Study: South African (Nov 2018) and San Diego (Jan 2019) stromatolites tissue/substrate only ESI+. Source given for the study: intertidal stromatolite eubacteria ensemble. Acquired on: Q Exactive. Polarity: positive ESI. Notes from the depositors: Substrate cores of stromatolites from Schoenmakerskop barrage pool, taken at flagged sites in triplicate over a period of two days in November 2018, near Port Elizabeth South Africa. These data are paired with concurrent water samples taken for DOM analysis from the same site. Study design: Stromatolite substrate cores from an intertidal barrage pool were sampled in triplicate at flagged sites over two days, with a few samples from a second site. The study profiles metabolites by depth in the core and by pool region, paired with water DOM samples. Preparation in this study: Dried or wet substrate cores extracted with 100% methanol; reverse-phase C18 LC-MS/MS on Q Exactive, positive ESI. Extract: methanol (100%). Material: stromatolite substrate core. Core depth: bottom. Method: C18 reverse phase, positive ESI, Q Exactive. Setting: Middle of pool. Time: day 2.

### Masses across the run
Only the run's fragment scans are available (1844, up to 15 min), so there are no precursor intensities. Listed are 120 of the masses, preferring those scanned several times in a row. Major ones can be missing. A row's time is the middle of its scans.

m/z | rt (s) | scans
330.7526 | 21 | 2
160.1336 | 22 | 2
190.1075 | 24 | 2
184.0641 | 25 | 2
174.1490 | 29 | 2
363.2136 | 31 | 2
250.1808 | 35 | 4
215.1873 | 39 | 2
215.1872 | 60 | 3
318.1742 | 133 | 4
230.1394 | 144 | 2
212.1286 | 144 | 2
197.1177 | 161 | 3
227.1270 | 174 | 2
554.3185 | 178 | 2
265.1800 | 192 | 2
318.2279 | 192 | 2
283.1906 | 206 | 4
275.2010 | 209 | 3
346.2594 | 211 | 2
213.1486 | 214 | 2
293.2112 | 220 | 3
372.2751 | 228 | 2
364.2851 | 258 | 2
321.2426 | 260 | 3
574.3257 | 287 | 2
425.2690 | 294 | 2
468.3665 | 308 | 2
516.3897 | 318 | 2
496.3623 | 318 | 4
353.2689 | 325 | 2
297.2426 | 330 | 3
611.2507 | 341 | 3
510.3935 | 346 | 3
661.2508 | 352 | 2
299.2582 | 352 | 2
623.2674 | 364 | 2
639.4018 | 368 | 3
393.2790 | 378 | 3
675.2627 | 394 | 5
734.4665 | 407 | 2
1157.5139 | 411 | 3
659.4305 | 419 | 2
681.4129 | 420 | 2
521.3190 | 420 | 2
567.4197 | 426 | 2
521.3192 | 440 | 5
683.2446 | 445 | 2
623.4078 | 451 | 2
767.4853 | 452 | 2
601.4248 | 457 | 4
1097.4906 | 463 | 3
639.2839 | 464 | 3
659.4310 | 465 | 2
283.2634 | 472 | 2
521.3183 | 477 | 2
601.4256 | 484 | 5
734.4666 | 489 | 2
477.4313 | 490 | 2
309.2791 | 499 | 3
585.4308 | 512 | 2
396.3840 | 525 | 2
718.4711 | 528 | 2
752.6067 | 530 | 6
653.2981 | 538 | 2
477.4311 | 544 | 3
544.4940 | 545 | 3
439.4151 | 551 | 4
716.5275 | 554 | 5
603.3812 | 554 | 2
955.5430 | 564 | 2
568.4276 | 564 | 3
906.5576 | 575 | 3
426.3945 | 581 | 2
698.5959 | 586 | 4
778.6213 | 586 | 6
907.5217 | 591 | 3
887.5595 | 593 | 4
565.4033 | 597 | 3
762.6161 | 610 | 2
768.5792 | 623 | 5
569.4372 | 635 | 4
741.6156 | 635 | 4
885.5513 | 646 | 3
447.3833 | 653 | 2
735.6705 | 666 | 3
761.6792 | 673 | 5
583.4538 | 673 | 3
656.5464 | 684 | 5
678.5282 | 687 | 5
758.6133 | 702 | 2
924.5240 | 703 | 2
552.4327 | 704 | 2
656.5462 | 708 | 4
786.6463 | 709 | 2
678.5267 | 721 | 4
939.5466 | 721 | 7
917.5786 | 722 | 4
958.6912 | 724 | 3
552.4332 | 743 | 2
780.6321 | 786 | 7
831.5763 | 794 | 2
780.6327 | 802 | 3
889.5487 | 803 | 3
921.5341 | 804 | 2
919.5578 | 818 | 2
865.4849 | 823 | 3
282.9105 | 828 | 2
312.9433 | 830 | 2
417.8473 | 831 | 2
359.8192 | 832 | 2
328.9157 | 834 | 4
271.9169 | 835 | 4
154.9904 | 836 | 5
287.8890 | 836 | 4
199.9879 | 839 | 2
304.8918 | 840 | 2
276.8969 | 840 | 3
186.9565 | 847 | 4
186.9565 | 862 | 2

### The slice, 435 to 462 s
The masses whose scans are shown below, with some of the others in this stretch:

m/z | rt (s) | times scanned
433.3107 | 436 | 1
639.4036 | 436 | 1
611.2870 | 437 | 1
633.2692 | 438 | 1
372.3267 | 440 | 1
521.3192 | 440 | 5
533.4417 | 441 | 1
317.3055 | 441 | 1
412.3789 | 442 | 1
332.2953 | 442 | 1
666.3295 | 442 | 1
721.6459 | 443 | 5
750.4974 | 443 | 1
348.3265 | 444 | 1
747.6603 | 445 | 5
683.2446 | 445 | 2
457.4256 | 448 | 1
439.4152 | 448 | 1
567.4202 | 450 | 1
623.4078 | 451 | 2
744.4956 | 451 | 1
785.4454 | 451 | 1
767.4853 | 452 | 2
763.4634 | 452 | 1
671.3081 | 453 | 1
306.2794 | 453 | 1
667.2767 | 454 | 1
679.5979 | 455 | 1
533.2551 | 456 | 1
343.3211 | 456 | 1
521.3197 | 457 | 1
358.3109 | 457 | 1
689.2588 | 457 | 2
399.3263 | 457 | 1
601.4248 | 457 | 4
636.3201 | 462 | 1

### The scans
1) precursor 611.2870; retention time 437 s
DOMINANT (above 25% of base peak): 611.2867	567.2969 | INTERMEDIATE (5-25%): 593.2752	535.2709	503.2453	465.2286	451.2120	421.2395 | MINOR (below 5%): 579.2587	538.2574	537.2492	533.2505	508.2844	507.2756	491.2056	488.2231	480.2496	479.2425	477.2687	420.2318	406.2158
C35H39N4O6+; most likely C35H38N4O6 as [M+H]+. No structure assigned. Estimated probability 0.98. Class: Tetrapyrroles and derivatives.
Ranked candidates for C35H38N4O6 [M+H]+:
CCC1c2cc3[nH]c4c(c3C)C(=O)C(C(=O)O)c4c3nc(cc4[nH]c(cc(n2)C1C)c(C(C)=O)c4C)C(C)C3CCC(=O)OC: 0.19
CCC1c2cc3[nH]c4c(c3C)C(=O)C(C(=O)OC)c4c3nc(cc4[nH]c(cc(n2)C1C)c(C(C)=O)c4C)C(C)C3CCC(=O)O: 0.04
other: 0.77
Annotated peaks:
465.2286 = C29H29N4O2+
535.2709 = C33H35N4O3+ loss of C2H4O3
567.2969 = C34H39N4O4+ loss of CO2
593.2752 = C35H37N4O5+ loss of H2O
611.2867 = C35H39N4O6+ precursor

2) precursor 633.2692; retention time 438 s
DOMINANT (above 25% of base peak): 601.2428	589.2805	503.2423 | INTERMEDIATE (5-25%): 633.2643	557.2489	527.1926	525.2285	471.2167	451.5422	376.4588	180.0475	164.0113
Elutes with scan 1, and together they fit one molecule, C35H38N4O6, as [M+H]+ there and [M+Na]+ here. So this ion is probably C35H38N4NaO6+.
Annotated peaks:
589.2805 = C34H38N4NaO4+ loss of CO2
601.2428 = C34H34N4NaO5+ loss of CH4O
633.2643 = C35H38N4NaO6+ precursor

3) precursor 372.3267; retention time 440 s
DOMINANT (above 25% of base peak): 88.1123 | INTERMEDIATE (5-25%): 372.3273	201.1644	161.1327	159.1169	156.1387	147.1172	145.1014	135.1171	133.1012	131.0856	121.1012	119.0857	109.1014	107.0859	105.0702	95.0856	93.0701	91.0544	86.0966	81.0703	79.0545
Ion formula C25H42NO+; adduct and structure open. Estimated probability 1.00. Class: Fatty Acyls.
Ranked candidates:
amylamine-C20:5, CCC=CCC=CCC=CCC=CCC=CCCCC(=O)NCCCCC as [M+H]+: 0.07
CCCCCNC(=O)CCCC=CCC=CCC=CC=CC(O)CCCCC as [M+H-H2O]+ (in silico): 0.06
other: 0.87
Annotated peaks:
79.0545 = C6H7+
81.0703 = C6H9+
86.0966 = C5H12N+
88.1123 = C5H14N+
91.0544 = C7H7+
93.0701 = C7H9+
95.0856 = C7H11+
105.0702 = C8H9+
107.0859 = C8H11+
109.1014 = C8H13+
119.0857 = C9H11+
121.1012 = C9H13+
131.0856 = C10H11+
133.1012 = C10H13+
135.1171 = C10H15+
145.1014 = C11H13+
147.1172 = C11H15+
156.1387 = C9H18NO+
159.1169 = C12H15+
161.1327 = C12H17+
201.1644 = C15H21+
372.3273 = C25H42NO+ precursor

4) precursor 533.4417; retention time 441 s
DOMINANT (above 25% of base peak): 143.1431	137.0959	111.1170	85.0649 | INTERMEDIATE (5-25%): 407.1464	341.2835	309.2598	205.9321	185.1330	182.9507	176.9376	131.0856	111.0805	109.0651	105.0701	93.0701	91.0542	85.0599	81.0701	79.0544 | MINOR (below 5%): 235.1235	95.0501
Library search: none. Ranked ion formulas (unconfirmed): C30H61O7+ 0.68. The first would be C30H60O7 as [M+H]+. Under C30H61O7+: fragment formulas: 185.1330 C14H17+, 143.1431 C9H19O+, 137.0959 C9H13O+, 131.0856 C10H11+, 111.1170 C8H15+, 111.0805 C7H11O+, 109.0651 C7H9O+, 105.0701 C8H9+, 95.0501 C6H7O+, 93.0701 C7H9+, 91.0542 C7H7+, 85.0649 C5H9O+, 81.0701 C6H9+, 79.0544 C6H7+.

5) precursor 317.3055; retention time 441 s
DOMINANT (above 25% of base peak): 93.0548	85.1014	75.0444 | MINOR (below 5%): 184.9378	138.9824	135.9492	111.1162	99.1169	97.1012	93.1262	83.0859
[M+H]+ of MG O-16:0, C19H40O3. Estimated probability 0.95.
Annotated peaks:
75.0444 = C3H7O2+
85.1014 = C6H13+
93.0548 = C3H9O3+
97.1012 = C7H13+

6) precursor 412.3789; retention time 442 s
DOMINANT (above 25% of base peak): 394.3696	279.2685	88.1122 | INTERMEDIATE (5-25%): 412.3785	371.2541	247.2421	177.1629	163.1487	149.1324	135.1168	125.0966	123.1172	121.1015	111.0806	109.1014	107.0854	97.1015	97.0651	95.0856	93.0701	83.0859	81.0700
Ion formula C25H50NO3+; adduct and structure open. Estimated probability 0.99.
Annotated peaks:
81.0700 = C6H9+
83.0859 = C6H11+
88.1122 = C5H14N+
93.0701 = C7H9+
95.0856 = C7H11+
97.0651 = C6H9O+
97.1015 = C7H13+
107.0854 = C8H11+
109.1014 = C8H13+
111.0806 = C7H11O+
121.1015 = C9H13+
123.1172 = C9H15+
125.0966 = C8H13O+
135.1168 = C10H15+
149.1324 = C11H17+
163.1487 = C12H19+
279.2685 = C19H35O+
394.3696 = C25H48NO2+ loss of H2O
412.3785 = C25H50NO3+ precursor

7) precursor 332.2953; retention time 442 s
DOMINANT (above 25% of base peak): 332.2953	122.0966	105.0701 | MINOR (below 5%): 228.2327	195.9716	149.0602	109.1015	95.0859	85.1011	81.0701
C22H38NO+; most likely C22H37NO as [M+H]+. No structure assigned. Estimated probability 0.99. Class: Fatty Acyls.
Annotated peaks:
105.0701 = C8H9+
122.0966 = C8H12N+
332.2953 = C22H38NO+ precursor

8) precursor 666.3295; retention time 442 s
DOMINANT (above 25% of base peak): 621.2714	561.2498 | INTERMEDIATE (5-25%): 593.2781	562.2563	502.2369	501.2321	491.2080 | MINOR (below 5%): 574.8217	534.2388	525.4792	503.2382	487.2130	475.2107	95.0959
Best ion formula, uncertain: C38H44N5O6+. Estimated probability 0.75.
Ranked candidates for C38H43N5O6 [M+H]+:
COc1cccc(OC)c1-c1cc(C(=O)NC2(C(=O)O)C3CC4CC(C3)CC2C4)nn1-c1ccc(C(=O)NCCN(C)C)c2ccccc12: 0.05
COc1cccc(OC)c1-c1c(C(=O)NCCN(C)C)c(C(=O)NC2(C(=O)O)C3CC4CC(C3)CC2C4)nn1-c1cccc2ccccc12: 0.05
other: 0.90
Annotated peaks:
491.2080 = C30H27N4O3+
501.2321 = C37H29N2+
561.2498 = C34H33N4O4+
593.2781 = C35H37N4O5+ loss of C3H7NO
621.2714 = C36H37N4O6+ loss of C2H7N

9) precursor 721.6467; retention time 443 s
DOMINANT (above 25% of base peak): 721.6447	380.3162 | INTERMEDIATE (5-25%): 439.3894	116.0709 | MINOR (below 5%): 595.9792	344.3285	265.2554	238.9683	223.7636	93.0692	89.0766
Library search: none. Ranked ion formulas (unconfirmed): C44H85N2O5+ 0.61. Under C44H85N2O5+: assigned product ions: 439.3894 C26H51N2O3+, 380.3162 C23H42NO3+, 116.0709 C5H10NO2+, 93.0692 C7H9+.

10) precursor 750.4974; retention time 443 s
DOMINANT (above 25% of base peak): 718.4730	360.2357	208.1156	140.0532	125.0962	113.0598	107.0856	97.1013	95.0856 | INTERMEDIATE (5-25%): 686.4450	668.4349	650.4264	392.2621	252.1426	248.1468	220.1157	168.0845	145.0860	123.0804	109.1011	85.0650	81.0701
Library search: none. Ranked ion formulas (unconfirmed): C42H72NO8S+ 0.11. Precursor loses CH4O to 718.4730. By mass alone: 145.0860 C7H13O3+, 125.0962 C8H13O+, 113.0598 C6H9O2+, 109.1011 C8H13+, 107.0856 C8H11+, 97.1013 C7H13+, 95.0856 C7H11+, 85.0650 C5H9O+, 81.0701 C6H9+.

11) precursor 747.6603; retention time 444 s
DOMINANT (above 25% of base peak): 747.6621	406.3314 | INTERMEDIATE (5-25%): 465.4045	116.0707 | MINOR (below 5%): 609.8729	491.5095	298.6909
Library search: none. Ranked ion formulas (unconfirmed): C46H87N2O5+ 0.22. By mass alone: 116.0707 C5H10NO2+.

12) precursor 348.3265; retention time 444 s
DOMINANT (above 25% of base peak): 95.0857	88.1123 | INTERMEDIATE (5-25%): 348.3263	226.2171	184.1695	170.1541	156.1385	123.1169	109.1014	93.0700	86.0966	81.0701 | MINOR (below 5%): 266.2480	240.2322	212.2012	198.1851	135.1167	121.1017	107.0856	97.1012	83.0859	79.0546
Ion formula C23H42NO+; adduct and structure open. Estimated probability 1.00. Class: Fatty Acyls.
Annotated peaks:
81.0701 = C6H9+
83.0859 = C6H11+
86.0966 = C5H12N+
88.1123 = C5H14N+
93.0700 = C7H9+
95.0857 = C7H11+
107.0856 = C8H11+
109.1014 = C8H13+
121.1017 = C9H13+
123.1169 = C9H15+
156.1385 = C9H18NO+
170.1541 = C10H20NO+
184.1695 = C11H22NO+
198.1851 = C12H24NO+
212.2012 = C13H26NO+
226.2171 = C14H28NO+
348.3263 = C23H42NO+ precursor

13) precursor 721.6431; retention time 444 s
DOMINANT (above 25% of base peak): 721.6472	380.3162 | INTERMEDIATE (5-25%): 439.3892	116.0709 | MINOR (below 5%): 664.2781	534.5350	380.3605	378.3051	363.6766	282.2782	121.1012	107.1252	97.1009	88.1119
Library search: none. Ranked ion formulas (unconfirmed): C44H85N2O5+ 0.08. By mass alone: 121.1012 C9H13+, 116.0709 C5H10NO2+, 97.1009 C7H13+, 88.1119 C5H14N+.

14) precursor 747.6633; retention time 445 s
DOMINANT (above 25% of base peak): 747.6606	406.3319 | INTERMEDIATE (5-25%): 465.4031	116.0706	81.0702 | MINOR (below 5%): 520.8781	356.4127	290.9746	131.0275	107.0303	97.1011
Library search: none. No formula scored well. By mass alone: 116.0706 C5H10NO2+, 97.1011 C7H13+, 81.0702 C6H9+.

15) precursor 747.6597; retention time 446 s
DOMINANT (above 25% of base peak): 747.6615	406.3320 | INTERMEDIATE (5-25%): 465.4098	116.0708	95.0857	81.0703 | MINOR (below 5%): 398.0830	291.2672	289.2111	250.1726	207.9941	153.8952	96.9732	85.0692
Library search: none. Ranked ion formulas (unconfirmed): C46H87N2O5+ 0.30. By mass alone: 116.0708 C5H10NO2+, 95.0857 C7H11+, 81.0703 C6H9+.

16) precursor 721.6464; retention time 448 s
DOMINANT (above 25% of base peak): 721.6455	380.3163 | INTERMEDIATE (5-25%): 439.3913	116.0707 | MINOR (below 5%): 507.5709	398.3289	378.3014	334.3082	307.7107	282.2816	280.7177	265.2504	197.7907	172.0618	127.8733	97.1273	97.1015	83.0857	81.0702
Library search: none. Ranked ion formulas (unconfirmed): C44H85N2O5+ 0.43. By mass alone: 116.0707 C5H10NO2+, 97.1015 C7H13+, 81.0702 C6H9+.

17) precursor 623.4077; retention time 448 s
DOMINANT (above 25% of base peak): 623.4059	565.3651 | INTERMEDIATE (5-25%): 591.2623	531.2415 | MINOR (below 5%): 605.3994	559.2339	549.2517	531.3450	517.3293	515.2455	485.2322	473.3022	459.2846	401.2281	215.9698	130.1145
C40H56NaO4+; most likely C40H56O4 as [M+Na]+. No structure assigned. Estimated probability 0.97.
Ranked candidates for C40H56O4 [M+Na]+:
CC(=O)CC(O)CC(C)=C(C)CC(=O)C(C)=CC=CC(C)=CC=CC=C(C)C=CC=C(C)C=CC1=C(C)CC(O)CC1(C)C (in silico): 0.14
other: 0.86
Annotated peaks:
473.3022 = C30H42NaO3+
565.3651 = C37H50NaO3+ loss of C3H6O
605.3994 = C40H54NaO3+ loss of H2O
623.4059 = C40H56NaO4+ precursor

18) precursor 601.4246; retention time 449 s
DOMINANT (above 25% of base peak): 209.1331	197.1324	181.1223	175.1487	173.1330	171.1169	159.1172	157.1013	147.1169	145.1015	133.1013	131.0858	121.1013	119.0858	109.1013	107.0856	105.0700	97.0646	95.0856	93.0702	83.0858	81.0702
Ion formula C40H57O4+; adduct and structure open. Estimated probability 1.00.
Annotated peaks:
81.0702 = C6H9+
83.0858 = C6H11+
93.0702 = C7H9+
95.0856 = C7H11+
97.0646 = C6H9O+
105.0700 = C8H9+
107.0856 = C8H11+
109.1013 = C8H13+
119.0858 = C9H11+
121.1013 = C9H13+
131.0858 = C10H11+
133.1013 = C10H13+
145.1015 = C11H13+
147.1169 = C11H15+
157.1013 = C12H13+
159.1172 = C12H15+
171.1169 = C13H15+
173.1330 = C13H17+
175.1487 = C13H19+
181.1223 = C11H17O2+
197.1324 = C15H17+
209.1331 = C16H17+

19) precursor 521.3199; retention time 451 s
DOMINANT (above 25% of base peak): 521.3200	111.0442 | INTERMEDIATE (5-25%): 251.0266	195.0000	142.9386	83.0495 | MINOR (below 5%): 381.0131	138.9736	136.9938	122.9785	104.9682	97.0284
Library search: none. No formula scored well. By mass alone: 111.0442 C6H7O2+, 83.0495 C5H7O+.

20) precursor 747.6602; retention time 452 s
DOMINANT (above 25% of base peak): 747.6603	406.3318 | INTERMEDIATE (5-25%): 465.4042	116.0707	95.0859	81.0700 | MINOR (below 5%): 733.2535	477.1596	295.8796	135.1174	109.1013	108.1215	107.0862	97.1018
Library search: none. Ranked ion formulas (unconfirmed): C46H87N2O5+ 0.30. By mass alone: 135.1174 C10H15+, 116.0707 C5H10NO2+, 109.1013 C8H13+, 107.0862 C8H11+, 97.1018 C7H13+, 95.0859 C7H11+, 81.0700 C6H9+.

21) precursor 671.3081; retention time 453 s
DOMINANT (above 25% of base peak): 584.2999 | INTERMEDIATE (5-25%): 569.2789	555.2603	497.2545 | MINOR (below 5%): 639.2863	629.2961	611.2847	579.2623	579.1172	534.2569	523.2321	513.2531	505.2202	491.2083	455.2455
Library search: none. Ranked ion formulas (unconfirmed): C31H52NaO12S+ 0.18.

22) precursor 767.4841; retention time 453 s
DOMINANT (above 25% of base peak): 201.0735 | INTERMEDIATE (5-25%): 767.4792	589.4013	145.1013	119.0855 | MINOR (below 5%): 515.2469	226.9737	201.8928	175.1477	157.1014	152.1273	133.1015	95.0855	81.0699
C47H68NaO7+; most likely C47H68O7 as [M+Na]+. No structure assigned. A better scan would help confirm this. Estimated probability 0.83.
Annotated peaks:
119.0855 = C9H11+
145.1013 = C11H13+
157.1014 = C12H13+
201.0735 = C7H14NaO5+
589.4013 = C40H54NaO2+
767.4792 = C47H68NaO7+ precursor

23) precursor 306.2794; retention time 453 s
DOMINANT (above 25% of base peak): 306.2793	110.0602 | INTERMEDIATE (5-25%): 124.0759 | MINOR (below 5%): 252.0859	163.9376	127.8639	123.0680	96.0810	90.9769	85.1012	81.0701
[M+H]+ of C20H35NO; a weak lead is 4-(tetradecylamino)phenol, CCCCCCCCCCCCCCNc1ccc(O)cc1 or something close to it. Estimated probability 0.62. Class: Organonitrogen compounds.
Annotated peaks:
110.0602 = C6H8NO+
124.0759 = C7H10NO+
306.2793 = C20H36NO+ precursor

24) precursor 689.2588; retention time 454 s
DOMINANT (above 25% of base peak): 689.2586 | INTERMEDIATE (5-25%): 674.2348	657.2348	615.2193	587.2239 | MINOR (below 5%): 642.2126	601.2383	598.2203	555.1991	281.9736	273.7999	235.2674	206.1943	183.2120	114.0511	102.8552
C37H38N4NaO8+; most likely C37H38N4O8 as [M+Na]+. No structure assigned. Estimated probability 0.78. Class: Tetrapyrroles and derivatives. This ion alone may not settle the call.
Annotated peaks:
615.2193 = C34H32N4NaO6+ loss of C3H6O2
657.2348 = C36H34N4NaO7+ loss of CH4O
674.2348 = C36H35N4NaO8+•
689.2586 = C37H38N4NaO8+ precursor

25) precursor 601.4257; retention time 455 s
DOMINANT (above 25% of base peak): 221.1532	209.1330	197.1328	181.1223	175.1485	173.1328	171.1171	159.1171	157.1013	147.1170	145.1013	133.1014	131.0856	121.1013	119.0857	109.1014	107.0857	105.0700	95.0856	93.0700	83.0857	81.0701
Ion formula C40H57O4+; adduct and structure open. Estimated probability 1.00. Class: Prenol lipids.
Annotated peaks:
81.0701 = C6H9+
83.0857 = C6H11+
93.0700 = C7H9+
95.0856 = C7H11+
105.0700 = C8H9+
107.0857 = C8H11+
109.1014 = C8H13+
119.0857 = C9H11+
121.1013 = C9H13+
131.0856 = C10H11+
133.1014 = C10H13+
145.1013 = C11H13+
147.1170 = C11H15+
157.1013 = C12H13+
159.1171 = C12H15+
171.1171 = C13H15+
173.1328 = C13H17+
175.1485 = C13H19+
181.1223 = C11H17O2+
197.1328 = C15H17+
209.1330 = C16H17+
221.1532 = C14H21O2+

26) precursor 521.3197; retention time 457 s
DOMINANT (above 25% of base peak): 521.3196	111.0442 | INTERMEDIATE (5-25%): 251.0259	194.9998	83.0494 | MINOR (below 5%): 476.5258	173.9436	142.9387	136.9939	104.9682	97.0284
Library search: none. No formula scored well. By mass alone: 111.0442 C6H7O2+, 83.0494 C5H7O+.

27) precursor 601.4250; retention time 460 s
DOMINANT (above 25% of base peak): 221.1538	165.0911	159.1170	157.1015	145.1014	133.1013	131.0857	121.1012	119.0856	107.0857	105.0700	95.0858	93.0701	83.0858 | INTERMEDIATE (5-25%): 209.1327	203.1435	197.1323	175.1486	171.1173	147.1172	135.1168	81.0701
Ion formula C40H57O4+; adduct and structure open. Estimated probability 0.98.
Annotated peaks:
81.0701 = C6H9+
83.0858 = C6H11+
93.0701 = C7H9+
95.0858 = C7H11+
105.0700 = C8H9+
107.0857 = C8H11+
119.0856 = C9H11+
121.1012 = C9H13+
131.0857 = C10H11+
133.1013 = C10H13+
135.1168 = C10H15+
145.1014 = C11H13+
147.1172 = C11H15+
157.1015 = C12H13+
159.1170 = C12H15+
165.0911 = C10H13O2+
171.1173 = C13H15+
175.1486 = C13H19+
197.1323 = C15H17+
203.1435 = C14H19O+
209.1327 = C16H17+
221.1538 = C14H21O2+

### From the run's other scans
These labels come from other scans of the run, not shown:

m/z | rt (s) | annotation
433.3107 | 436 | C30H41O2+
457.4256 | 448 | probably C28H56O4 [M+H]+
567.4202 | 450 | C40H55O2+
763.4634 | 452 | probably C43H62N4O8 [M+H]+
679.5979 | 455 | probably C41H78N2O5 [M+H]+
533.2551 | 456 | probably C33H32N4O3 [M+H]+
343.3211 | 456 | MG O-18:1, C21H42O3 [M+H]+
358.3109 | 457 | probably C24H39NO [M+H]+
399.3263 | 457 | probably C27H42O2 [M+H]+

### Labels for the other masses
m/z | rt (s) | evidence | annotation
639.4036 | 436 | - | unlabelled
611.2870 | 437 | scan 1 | probably C35H38N4O6 [M+H]+
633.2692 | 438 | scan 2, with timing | probably [M+Na]+ of the molecule that gives 611.2870 (C35H38N4O6)
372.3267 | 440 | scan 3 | C25H42NO+
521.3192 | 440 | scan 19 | unlabelled
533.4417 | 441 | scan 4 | unlabelled
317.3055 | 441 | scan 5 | MG O-16:0, C19H40O3 [M+H]+
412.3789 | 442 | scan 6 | C25H50NO3+
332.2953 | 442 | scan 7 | probably C22H37NO [M+H]+
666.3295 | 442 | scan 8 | tentatively C38H44N5O6+
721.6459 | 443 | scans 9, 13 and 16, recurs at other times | unlabelled (perhaps background, or a peak's tail)
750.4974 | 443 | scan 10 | unlabelled
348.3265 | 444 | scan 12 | C23H42NO+
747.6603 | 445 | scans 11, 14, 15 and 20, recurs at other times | unlabelled (perhaps background, or a peak's tail)
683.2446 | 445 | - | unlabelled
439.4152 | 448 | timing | probably [M+H-H2O]+ of the molecule that gives 457.4256 (C28H56O4)
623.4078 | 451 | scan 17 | probably C40H56O4 [M+Na]+
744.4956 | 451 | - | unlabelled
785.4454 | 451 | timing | probably [M+Na]+ of the molecule that gives 763.4634 (C43H62N4O8)
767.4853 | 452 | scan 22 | probably C47H68O7 [M+Na]+
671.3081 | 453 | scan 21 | unlabelled
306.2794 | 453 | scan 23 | tentatively 4-(tetradecylamino)phenol or an isomer, C20H35NO [M+H]+
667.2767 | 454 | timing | probably [M+H]+ of the molecule that gives 689.2588 (C37H38N4O8)
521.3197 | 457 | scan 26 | unlabelled
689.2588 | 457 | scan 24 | probably C37H38N4O8 [M+Na]+
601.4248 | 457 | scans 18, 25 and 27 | C40H57O4+
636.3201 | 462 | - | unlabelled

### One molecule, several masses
- At 437 s, 2 masses probably come from one molecule, C35H38N4O6: 611.2870 [M+H]+ and 633.2692 [M+Na]+.
- At 448 s, 2 masses probably come from one molecule, C28H56O4: 457.4256 [M+H]+ and 439.4152 [M+H-H2O]+.
- At 452 s, 2 masses probably come from one molecule, C43H62N4O8: 763.4634 [M+H]+ and 785.4454 [M+Na]+.
- At 457 s, 2 masses probably come from one molecule, C37H38N4O8: 689.2588 [M+Na]+ and 667.2767 [M+H]+.